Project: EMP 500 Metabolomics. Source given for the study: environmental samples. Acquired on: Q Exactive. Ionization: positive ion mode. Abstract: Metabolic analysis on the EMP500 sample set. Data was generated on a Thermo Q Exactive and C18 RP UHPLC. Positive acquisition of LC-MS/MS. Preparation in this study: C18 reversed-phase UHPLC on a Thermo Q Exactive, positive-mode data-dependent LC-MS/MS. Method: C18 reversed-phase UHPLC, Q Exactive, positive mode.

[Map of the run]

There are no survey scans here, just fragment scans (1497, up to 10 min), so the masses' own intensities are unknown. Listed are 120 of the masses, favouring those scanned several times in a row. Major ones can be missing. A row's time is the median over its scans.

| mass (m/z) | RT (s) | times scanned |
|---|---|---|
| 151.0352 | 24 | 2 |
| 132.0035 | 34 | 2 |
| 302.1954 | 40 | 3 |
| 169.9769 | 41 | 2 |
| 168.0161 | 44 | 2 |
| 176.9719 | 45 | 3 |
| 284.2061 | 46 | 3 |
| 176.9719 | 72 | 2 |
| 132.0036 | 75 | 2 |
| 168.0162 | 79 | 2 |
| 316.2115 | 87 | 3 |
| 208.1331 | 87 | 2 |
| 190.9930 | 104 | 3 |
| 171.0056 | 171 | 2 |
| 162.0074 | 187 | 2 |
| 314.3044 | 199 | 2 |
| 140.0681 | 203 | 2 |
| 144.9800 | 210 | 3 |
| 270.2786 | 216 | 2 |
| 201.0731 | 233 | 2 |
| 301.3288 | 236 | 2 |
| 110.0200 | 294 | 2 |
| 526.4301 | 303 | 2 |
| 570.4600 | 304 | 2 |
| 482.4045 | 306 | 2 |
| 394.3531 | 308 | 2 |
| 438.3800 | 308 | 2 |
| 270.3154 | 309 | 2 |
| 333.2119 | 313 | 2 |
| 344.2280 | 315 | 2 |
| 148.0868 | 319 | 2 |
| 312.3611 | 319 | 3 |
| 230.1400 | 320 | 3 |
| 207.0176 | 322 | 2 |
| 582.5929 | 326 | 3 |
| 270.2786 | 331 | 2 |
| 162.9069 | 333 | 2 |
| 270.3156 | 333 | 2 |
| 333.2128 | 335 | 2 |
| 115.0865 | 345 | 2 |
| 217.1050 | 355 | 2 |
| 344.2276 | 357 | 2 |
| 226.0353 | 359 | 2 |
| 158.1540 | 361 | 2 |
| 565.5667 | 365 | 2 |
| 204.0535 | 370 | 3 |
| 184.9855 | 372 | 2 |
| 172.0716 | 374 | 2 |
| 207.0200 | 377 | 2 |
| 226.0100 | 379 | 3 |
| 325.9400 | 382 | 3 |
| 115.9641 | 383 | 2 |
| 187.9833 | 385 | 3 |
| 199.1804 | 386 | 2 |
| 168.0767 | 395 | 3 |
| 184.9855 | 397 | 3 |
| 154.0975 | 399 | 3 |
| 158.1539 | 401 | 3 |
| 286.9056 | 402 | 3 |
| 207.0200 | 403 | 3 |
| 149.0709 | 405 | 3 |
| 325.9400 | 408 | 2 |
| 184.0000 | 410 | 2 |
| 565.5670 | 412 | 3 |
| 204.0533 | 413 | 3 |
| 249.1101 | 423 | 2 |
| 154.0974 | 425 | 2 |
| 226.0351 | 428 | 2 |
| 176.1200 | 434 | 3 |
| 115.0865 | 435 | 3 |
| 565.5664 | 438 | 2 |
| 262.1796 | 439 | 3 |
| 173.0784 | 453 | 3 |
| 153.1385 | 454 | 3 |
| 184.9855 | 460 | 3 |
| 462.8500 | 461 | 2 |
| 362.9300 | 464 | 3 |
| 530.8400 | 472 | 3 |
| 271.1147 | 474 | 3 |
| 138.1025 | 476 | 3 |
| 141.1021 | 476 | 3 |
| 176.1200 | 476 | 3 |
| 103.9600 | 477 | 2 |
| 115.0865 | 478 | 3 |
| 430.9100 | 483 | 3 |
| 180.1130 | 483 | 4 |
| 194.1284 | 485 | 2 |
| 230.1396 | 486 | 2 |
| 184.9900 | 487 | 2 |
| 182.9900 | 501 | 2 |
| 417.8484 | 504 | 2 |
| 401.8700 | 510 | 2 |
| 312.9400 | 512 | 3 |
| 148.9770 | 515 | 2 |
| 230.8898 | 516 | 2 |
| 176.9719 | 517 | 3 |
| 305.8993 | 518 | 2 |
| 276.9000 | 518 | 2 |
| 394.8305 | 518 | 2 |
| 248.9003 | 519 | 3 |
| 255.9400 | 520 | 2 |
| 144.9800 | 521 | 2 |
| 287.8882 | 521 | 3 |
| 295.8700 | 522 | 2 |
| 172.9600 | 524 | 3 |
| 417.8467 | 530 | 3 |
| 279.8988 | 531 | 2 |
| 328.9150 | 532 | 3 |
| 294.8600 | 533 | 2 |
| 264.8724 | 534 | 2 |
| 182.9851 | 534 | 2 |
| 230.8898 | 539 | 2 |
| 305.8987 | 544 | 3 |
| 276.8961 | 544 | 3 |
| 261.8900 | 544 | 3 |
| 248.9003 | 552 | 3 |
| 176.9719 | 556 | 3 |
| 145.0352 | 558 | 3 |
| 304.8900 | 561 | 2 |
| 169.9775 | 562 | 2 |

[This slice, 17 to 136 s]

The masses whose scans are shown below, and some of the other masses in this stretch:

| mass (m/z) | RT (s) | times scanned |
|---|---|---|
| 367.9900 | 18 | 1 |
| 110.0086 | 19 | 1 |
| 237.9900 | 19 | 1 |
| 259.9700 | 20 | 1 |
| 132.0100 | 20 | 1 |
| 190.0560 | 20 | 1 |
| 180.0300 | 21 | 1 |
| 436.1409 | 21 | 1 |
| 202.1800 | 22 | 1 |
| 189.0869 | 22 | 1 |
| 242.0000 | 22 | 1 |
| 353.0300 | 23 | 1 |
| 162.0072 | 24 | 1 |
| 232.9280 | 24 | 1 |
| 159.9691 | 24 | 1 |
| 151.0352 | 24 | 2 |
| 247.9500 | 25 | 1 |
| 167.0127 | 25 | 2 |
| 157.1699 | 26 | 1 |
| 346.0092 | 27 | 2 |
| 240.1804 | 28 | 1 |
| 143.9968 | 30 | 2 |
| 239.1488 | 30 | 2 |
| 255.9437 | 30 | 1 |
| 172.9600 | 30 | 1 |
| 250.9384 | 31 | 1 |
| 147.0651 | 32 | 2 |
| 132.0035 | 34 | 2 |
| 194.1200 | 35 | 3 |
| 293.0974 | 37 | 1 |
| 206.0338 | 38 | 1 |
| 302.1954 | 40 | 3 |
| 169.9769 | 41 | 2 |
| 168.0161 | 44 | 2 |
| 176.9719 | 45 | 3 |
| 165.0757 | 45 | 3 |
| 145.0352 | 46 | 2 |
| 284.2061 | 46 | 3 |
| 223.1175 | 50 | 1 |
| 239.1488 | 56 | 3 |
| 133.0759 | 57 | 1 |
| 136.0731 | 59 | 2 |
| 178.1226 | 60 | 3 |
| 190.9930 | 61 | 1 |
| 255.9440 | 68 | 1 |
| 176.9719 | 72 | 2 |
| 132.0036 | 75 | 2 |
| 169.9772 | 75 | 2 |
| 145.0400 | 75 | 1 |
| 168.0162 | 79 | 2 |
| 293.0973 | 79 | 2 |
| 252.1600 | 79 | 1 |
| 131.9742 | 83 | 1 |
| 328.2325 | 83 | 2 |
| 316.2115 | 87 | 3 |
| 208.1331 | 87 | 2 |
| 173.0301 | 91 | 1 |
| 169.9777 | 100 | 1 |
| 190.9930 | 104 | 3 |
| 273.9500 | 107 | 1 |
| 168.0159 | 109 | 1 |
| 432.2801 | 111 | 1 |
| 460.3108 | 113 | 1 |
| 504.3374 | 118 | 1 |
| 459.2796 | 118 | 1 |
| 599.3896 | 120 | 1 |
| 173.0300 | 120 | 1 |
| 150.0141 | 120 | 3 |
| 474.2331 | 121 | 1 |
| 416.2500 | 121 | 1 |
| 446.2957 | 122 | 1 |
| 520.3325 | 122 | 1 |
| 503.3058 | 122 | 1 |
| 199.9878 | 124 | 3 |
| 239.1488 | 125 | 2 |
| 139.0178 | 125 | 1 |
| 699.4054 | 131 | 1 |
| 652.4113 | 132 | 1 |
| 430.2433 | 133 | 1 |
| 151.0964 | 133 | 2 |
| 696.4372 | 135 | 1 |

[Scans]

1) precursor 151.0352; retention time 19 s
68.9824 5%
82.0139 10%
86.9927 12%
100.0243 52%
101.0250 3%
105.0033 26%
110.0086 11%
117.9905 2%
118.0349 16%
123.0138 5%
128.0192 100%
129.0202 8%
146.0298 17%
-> Probably not a sample metabolite as such: magnesium adduct ion, MgC5H7N2O2+.

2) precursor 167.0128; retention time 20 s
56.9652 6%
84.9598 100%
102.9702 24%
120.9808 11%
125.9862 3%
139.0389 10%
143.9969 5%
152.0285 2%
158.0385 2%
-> Reads as inorganic or metal-containing ion.

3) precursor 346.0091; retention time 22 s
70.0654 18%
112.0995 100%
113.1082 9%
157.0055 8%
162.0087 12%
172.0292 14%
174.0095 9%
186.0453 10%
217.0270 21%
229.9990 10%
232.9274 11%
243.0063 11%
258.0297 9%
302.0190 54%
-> Neutral losses: CO2 to 302.0190. Small ions: 70.0654 C4H8N+. No formula scored well. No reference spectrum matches.

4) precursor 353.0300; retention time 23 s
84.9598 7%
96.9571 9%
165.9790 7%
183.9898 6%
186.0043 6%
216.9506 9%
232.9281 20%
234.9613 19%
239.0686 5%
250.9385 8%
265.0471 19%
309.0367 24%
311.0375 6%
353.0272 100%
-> Probably not a sample metabolite as such: calcium adduct ion, CaC13H12N3O5Na+. This scan alone may not settle the call.

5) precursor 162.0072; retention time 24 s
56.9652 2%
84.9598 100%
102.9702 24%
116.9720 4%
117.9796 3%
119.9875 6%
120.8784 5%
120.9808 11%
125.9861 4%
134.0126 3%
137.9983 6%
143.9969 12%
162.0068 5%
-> Reads as inorganic or metal-containing ion.

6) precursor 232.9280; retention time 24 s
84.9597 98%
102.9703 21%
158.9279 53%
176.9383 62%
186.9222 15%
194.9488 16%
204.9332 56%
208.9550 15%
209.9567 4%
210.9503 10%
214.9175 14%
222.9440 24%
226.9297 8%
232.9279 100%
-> Reads as inorganic or metal-containing ion.

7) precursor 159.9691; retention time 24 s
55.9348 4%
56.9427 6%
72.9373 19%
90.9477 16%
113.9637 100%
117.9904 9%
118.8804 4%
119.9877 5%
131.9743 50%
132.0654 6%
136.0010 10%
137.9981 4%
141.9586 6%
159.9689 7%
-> Reads as inorganic or metal-containing ion.

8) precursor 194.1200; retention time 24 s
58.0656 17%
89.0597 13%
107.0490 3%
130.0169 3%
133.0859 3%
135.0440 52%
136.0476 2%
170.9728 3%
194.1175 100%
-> Likely formula C11H15NO2 ([M+H]+, ion C11H16NO2+).
Peak formulas, by exact mass: 194.1175 C11H16NO2+ precursor; 135.0440 C8H7O2+ (loss of C3H9N); 107.0490 C7H7O+ (loss of C4H9NO); 58.0656 C3H8N+
Chance of each structure for C11H15NO2 [M+H]+: Butyl 4-aminobenzoate, CCCCOC(=O)c1ccc(N)cc1 (20%); pentyl pyridine-4-carboxylate, CCCCCOC(=O)c1ccncc1 (4%); something else (76%)

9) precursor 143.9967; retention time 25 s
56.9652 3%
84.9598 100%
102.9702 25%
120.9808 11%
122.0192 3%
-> Reads as inorganic or metal-containing ion.

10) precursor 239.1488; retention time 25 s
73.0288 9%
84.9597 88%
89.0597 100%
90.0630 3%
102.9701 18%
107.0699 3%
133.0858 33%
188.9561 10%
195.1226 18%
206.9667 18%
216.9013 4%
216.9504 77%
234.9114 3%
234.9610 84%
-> Likely pentaethylene glycol, OCCOCCOCCOCCOCCO (C10H22O6, [M+H]+). Much of the strong signal is not assigned to this ion.

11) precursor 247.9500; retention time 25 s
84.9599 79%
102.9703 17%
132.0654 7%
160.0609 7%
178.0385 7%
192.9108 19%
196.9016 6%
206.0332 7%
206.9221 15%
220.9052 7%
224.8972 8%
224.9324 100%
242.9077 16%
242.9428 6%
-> Reads as inorganic or metal-containing ion.

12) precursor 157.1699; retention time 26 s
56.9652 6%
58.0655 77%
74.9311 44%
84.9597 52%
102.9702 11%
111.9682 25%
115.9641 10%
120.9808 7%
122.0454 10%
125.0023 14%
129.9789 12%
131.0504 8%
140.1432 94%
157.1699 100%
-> [M+H]+ of C9H20N2; best candidate, uncertain: 4-Amino-2,2,6,6-tetramethylpyridine, CC1(C)CC(N)CC(C)(C)N1.

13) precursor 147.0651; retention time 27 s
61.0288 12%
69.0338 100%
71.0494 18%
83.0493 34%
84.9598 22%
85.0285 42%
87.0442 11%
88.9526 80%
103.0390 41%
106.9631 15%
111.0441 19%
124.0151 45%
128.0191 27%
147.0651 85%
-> The ion is C6H11O4+.
Peak formulas, by exact mass: 147.0651 C6H11O4+ precursor; 111.0441 C6H7O2+ (loss of 2 H2O); 103.0390 C4H7O3+ (loss of C2H4O); 87.0442 C4H7O2+ (loss of C2H4O2); 85.0285 C4H5O2+ (loss of C2H6O2); 83.0493 C5H7O+ (loss of CH2O2 + H2O); 71.0494 C4H7O+ (loss of C2H4O3); 69.0338 C4H5O+ (loss of C2H6O3); 61.0288 C2H5O2+ (loss of C4H6O2)

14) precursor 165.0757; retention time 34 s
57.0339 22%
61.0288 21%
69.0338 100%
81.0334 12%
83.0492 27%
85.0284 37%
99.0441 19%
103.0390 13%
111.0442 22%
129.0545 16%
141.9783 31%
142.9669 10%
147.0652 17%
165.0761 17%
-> The ion is C6H13O5+.
Peak formulas, by exact mass: 165.0761 C6H13O5+ precursor; 147.0652 C6H11O4+ (loss of H2O); 129.0545 C6H9O3+ (loss of 2 H2O); 111.0442 C6H7O2+ (loss of 3 H2O); 103.0390 C4H7O3+ (loss of C2H6O2); 99.0441 C5H7O2+; 85.0284 C4H5O2+; 83.0492 C5H7O+; 81.0334 C5H5O+; 69.0338 C4H5O+; 61.0288 C2H5O2+; 57.0339 C3H5O+

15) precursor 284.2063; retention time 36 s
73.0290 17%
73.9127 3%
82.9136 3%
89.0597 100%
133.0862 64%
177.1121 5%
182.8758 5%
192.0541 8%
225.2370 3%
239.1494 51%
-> Likely formula C12H26O6 ([M+NH4]+, ion C12H30NO6+). Likely class: Organooxygen compounds.
Peak formulas, by exact mass: 239.1494 C10H23O6+ (loss of C2H7N); 133.0862 C6H13O3+; 89.0597 C4H9O2+; 73.0290 C3H5O2+
Chance of each structure for C12H26O6 [M+NH4]+: 3,6,9,12,15-Pentaoxaheptadecan-1-ol, CCOCCOCCOCCOCCOCCO (54%); something else (46%)

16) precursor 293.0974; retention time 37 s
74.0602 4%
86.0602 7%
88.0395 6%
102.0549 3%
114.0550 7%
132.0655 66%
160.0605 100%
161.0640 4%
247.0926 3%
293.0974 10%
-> [M+H]+ of EDTA (C10H16N2O8); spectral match. OC(=O)CN(CCN(CC(=O)O)CC(=O)O)CC(=O)O Stereochemistry is not determined.
Peak formulas, by exact mass: 293.0974 C10H17N2O8+ precursor; 247.0926 C9H15N2O6+ (loss of CH2O2); 160.0605 C6H10NO4+; 132.0655 C5H10NO3+; 114.0550 C5H8NO2+; 102.0549 C4H8NO2+; 88.0395 C3H6NO2+; 86.0602 C4H8NO+; 74.0602 C3H8NO+

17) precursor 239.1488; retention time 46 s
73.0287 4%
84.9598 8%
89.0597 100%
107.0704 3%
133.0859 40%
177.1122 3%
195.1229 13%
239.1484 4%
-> The ion is C10H23O6+. Possibly formed in the source.
Peak formulas, by exact mass: 239.1484 C10H23O6+ precursor; 195.1229 C8H19O5+ (loss of C2H4O); 133.0859 C6H13O3+; 89.0597 C4H9O2+; 73.0287 C3H5O2+

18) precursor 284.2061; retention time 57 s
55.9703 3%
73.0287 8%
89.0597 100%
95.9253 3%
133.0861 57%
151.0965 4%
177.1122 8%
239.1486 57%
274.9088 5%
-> Likely formula C12H26O6 ([M+NH4]+, ion C12H30NO6+).
Peak formulas, by exact mass: 239.1486 C10H23O6+ (loss of C2H7N); 151.0965 C6H15O4+; 133.0861 C6H13O3+; 89.0597 C4H9O2+; 73.0287 C3H5O2+
Chance of each structure for C12H26O6 [M+NH4]+: 3,6,9,12,15-Pentaoxaheptadecan-1-ol, CCOCCOCCOCCOCCOCCO (54%); something else (46%)

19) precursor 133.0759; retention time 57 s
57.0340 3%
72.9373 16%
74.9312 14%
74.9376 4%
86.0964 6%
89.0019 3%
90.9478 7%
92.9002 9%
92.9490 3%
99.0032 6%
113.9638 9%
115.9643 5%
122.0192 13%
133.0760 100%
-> No formula scored well. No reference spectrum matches.

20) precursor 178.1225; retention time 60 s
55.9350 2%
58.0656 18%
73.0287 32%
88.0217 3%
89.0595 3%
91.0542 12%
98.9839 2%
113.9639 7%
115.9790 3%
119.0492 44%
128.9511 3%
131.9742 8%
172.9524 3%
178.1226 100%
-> The ion is C11H16NO+.
Peak formulas, by exact mass: 178.1226 C11H16NO+ precursor; 119.0492 C8H7O+ (loss of C3H9N); 91.0542 C7H7+ (loss of C4H9NO); 58.0656 C3H8N+
Chance of each structure for C11H16NO [M]+: trimethyl(phenacyl)azanium, C[N+](C)(C)CC(=O)c1ccccc1 (40%); (2-formylphenyl)methyl-trimethylazanium, C[N+](C)(C)Cc1ccccc1C=O (14%); (3-formylphenyl)methyl-trimethylazanium, C[N+](C)(C)Cc1cccc(C=O)c1 (10%); (4-formylphenyl)methyl-trimethylazanium, C[N+](C)(C)Cc1ccc(C=O)cc1 (3%); something else (33%)

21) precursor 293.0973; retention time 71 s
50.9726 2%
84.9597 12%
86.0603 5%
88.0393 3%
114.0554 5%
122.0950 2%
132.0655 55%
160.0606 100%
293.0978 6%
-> Putatively EDTA (C10H16N2O8, [M+H]+): O=C(O)CN(CCN(CC(=O)O)CC(=O)O)CC(=O)O No standard was run, so an isomer is possible.
Peak formulas, by exact mass: 293.0978 C10H17N2O8+ precursor; 160.0606 C6H10NO4+; 132.0655 C5H10NO3+; 114.0554 C5H8NO2+; 88.0393 C3H6NO2+; 86.0603 C4H8NO+

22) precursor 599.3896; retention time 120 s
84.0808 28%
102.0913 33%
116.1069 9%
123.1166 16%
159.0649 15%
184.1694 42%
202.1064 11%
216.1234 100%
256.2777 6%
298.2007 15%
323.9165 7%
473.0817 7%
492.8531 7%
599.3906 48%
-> Small ions: 123.1166 C9H15+, 116.1069 C6H14NO+, 102.0913 C5H12NO+, 84.0808 C5H10N+. Candidate ion formulas, none certain: C31H55N2O9+ 0.31. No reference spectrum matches.

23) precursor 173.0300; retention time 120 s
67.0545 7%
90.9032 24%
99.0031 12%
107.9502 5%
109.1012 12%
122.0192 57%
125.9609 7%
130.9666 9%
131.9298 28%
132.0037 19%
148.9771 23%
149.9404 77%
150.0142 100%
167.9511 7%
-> Reads as inorganic or metal-containing ion. This scan alone may not settle the call.

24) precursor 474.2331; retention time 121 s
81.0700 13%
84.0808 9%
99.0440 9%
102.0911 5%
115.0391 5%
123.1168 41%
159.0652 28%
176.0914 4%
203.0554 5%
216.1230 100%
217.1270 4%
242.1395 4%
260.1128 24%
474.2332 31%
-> Best ion formula, uncertain: C22H36NO10+.
Peak formulas, by exact mass: 474.2332 C22H36NO10+ precursor; 260.1128 C11H18NO6+; 216.1230 C10H18NO4+; 203.0554 C8H11O6+; 159.0652 C7H11O4+; 123.1168 C9H15+; 115.0391 C5H7O3+; 102.0911 C5H12NO+; 99.0440 C5H7O2+; 84.0808 C5H10N+; 81.0700 C6H9+

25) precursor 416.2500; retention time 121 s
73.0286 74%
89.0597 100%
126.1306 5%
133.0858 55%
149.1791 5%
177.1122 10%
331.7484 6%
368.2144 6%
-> Likely formula C17H34O10 ([M+NH4]+, ion C17H38NO10+).
Peak formulas, by exact mass: 177.1122 C8H17O4+; 133.0858 C6H13O3+; 89.0597 C4H9O2+; 73.0286 C3H5O2+
Chance of each structure for C17H34O10 [M+NH4]+: O=COCCOCCOCCOCCOCCOCCOCCOCCO (in silico) (21%); something else (79%)

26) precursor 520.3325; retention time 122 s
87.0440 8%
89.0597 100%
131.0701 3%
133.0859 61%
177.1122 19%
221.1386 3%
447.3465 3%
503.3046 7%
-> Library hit: undecaethylene glycol; C22H46O12; [M+NH4]+; C(COCCOCCOCCOCCOCCOCCOCCO)OCCOCCOCCO. Isomers are not excluded.
Peak formulas, by exact mass: 503.3046 C22H47O12+ (loss of NH3); 221.1386 C10H21O5+; 177.1122 C8H17O4+; 133.0859 C6H13O3+; 131.0701 C6H11O3+; 89.0597 C4H9O2+; 87.0440 C4H7O2+

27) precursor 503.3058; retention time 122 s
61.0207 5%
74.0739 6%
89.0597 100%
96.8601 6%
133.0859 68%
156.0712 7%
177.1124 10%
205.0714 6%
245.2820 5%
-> Comes out with scan 26, and the two masses fit one molecule, C22H46O12, as [M+NH4]+ there and [M+H]+ here. [M+H]+ of C22H46O12; best candidate, uncertain: undecaethylene glycol, OCCOCCOCCOCCOCCOCCOCCOCCOCCOCCOCCO.
Peak formulas, by exact mass: 205.0714 C8H13O6+; 177.1124 C8H17O4+; 133.0859 C6H13O3+; 89.0597 C4H9O2+
Chance of each structure for C22H46O12 [M+H]+: undecaethylene glycol, OCCOCCOCCOCCOCCOCCOCCOCCOCCOCCOCCO (67%); something else (33%)

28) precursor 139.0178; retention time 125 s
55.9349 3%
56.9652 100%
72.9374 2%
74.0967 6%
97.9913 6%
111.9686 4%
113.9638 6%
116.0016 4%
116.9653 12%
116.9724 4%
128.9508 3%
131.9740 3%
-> Reads as inorganic or metal-containing ion.

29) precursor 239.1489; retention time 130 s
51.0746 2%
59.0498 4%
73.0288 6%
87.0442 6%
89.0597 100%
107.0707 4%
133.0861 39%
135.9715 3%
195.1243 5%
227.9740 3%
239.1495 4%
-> Likely pentaethylene glycol, OCCOCCOCCOCCOCCO (C10H22O6, [M+H]+).
Peak formulas, by exact mass: 239.1495 C10H23O6+ precursor; 133.0861 C6H13O3+; 107.0707 C4H11O3+; 89.0597 C4H9O2+; 87.0442 C4H7O2+; 73.0288 C3H5O2+
Chance of each structure for C10H22O6 [M+H]+: pentaethylene glycol, OCCOCCOCCOCCOCCO (79%); something else (21%)

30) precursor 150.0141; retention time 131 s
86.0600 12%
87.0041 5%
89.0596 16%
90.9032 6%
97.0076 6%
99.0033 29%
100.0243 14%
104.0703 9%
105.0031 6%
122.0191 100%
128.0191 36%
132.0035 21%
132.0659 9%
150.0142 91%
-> Neutral losses: H2O to 132.0035, CO to 122.0191. No formula scored well. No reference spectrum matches.

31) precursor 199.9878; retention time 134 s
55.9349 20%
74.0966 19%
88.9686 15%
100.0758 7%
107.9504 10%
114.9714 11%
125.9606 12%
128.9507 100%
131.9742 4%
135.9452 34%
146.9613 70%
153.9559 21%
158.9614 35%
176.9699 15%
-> Reads as inorganic or metal-containing ion.

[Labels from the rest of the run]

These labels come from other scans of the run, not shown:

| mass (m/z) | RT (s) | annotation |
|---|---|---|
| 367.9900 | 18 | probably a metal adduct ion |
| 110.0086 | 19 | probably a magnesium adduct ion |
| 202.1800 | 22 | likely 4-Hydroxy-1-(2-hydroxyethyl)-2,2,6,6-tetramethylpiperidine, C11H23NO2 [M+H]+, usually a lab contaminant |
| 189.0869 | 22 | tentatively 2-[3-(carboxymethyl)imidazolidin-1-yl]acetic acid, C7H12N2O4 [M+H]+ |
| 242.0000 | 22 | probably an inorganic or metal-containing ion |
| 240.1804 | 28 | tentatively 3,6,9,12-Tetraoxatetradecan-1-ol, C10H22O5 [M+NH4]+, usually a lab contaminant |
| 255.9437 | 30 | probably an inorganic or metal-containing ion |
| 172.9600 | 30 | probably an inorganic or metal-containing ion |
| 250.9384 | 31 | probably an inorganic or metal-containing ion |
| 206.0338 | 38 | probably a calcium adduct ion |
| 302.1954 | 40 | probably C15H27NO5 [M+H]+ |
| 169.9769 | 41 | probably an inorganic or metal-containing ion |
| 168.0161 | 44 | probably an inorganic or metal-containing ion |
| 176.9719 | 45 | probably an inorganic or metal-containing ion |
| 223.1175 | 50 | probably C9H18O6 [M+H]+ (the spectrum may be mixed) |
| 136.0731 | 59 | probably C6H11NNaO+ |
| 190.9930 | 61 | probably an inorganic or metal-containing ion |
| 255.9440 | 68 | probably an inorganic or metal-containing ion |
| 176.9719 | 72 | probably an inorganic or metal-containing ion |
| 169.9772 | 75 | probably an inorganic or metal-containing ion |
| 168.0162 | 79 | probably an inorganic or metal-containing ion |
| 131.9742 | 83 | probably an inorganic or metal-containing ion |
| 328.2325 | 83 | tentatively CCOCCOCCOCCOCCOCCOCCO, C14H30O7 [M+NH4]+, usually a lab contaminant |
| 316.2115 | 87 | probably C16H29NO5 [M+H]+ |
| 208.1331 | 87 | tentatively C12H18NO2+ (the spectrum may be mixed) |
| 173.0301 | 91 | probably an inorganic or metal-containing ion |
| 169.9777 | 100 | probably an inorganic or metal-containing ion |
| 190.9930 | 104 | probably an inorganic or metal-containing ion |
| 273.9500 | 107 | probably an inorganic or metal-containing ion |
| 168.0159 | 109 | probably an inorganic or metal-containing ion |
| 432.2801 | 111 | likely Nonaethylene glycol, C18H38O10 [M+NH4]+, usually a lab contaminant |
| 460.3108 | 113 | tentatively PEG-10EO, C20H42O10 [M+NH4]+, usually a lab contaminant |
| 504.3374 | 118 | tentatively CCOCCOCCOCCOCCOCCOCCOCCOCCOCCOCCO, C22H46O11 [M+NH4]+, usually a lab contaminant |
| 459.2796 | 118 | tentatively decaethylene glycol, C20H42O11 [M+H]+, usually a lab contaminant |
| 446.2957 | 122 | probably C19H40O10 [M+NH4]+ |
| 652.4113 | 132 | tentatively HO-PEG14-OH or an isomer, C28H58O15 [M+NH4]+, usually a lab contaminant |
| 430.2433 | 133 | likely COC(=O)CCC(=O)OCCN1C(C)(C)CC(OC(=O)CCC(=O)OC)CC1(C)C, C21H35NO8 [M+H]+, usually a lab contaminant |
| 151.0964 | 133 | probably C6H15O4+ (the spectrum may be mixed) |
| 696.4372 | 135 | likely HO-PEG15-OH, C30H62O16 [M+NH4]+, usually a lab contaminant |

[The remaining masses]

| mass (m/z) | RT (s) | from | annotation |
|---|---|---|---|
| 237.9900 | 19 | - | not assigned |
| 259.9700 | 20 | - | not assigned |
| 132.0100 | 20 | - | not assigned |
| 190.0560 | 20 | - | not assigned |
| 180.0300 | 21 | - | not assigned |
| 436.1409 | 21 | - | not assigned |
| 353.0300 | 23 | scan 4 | probably a calcium adduct ion |
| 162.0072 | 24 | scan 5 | probably an inorganic or metal-containing ion |
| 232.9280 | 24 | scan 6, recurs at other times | probably an inorganic or metal-containing ion (perhaps background, or a peak's tail) |
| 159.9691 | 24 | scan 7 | probably an inorganic or metal-containing ion |
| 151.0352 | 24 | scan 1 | probably a magnesium adduct ion |
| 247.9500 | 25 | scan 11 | probably an inorganic or metal-containing ion |
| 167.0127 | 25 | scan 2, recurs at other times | probably an inorganic or metal-containing ion (perhaps background, or a peak's tail) |
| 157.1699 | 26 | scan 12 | tentatively 4-Amino-2,2,6,6-tetramethylpyridine, C9H20N2 [M+H]+, usually a lab contaminant |
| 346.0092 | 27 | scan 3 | not assigned |
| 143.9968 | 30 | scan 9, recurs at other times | probably an inorganic or metal-containing ion (perhaps background, or a peak's tail) |
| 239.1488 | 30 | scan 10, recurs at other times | likely pentaethylene glycol, C10H22O6 [M+H]+ (the spectrum may be mixed), usually a lab contaminant (perhaps background, or a peak's tail) |
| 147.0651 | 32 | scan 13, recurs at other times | C6H11O4+ (perhaps background, or a peak's tail) |
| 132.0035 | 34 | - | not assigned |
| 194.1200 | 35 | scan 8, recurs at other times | probably C11H15NO2 [M+H]+ (perhaps background, or a peak's tail) |
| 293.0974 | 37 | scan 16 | putatively EDTA, C10H16N2O8 [M+H]+, usually a lab contaminant |
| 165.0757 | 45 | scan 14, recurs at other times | C6H13O5+ (perhaps background, or a peak's tail) |
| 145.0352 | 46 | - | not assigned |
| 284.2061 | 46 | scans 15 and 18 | probably C12H26O6 [M+NH4]+ |
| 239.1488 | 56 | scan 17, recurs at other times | C10H23O6+ (perhaps background, or a peak's tail) |
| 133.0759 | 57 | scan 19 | not assigned |
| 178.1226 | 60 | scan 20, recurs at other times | C11H16NO+ (perhaps background, or a peak's tail) |
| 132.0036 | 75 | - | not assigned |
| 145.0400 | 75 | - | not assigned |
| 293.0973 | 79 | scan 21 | putatively EDTA, C10H16N2O8 [M+H]+, usually a lab contaminant |
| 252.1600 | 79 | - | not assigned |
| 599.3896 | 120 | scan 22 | not assigned |
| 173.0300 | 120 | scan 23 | probably an inorganic or metal-containing ion |
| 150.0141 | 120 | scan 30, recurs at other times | not assigned (perhaps background, or a peak's tail) |
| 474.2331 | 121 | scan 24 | tentatively C22H36NO10+ |
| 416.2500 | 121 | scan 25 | probably C17H34O10 [M+NH4]+ |
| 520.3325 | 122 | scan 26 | putatively undecaethylene glycol, C22H46O12 [M+NH4]+, usually a lab contaminant |
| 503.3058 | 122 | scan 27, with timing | probably [M+H]+ of the molecule that gives 520.3325 (putatively undecaethylene glycol), usually a lab contaminant |
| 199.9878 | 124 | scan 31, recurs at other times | probably an inorganic or metal-containing ion (perhaps background, or a peak's tail) |
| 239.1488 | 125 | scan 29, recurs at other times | likely pentaethylene glycol, C10H22O6 [M+H]+, usually a lab contaminant (perhaps background, or a peak's tail) |
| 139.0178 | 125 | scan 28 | probably an inorganic or metal-containing ion |
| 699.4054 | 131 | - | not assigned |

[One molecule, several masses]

- At 122 s, 2 masses probably come from one molecule, putatively undecaethylene glycol (C22H46O12), usually a lab contaminant: 520.3325 [M+NH4]+ and 503.3058 [M+H]+.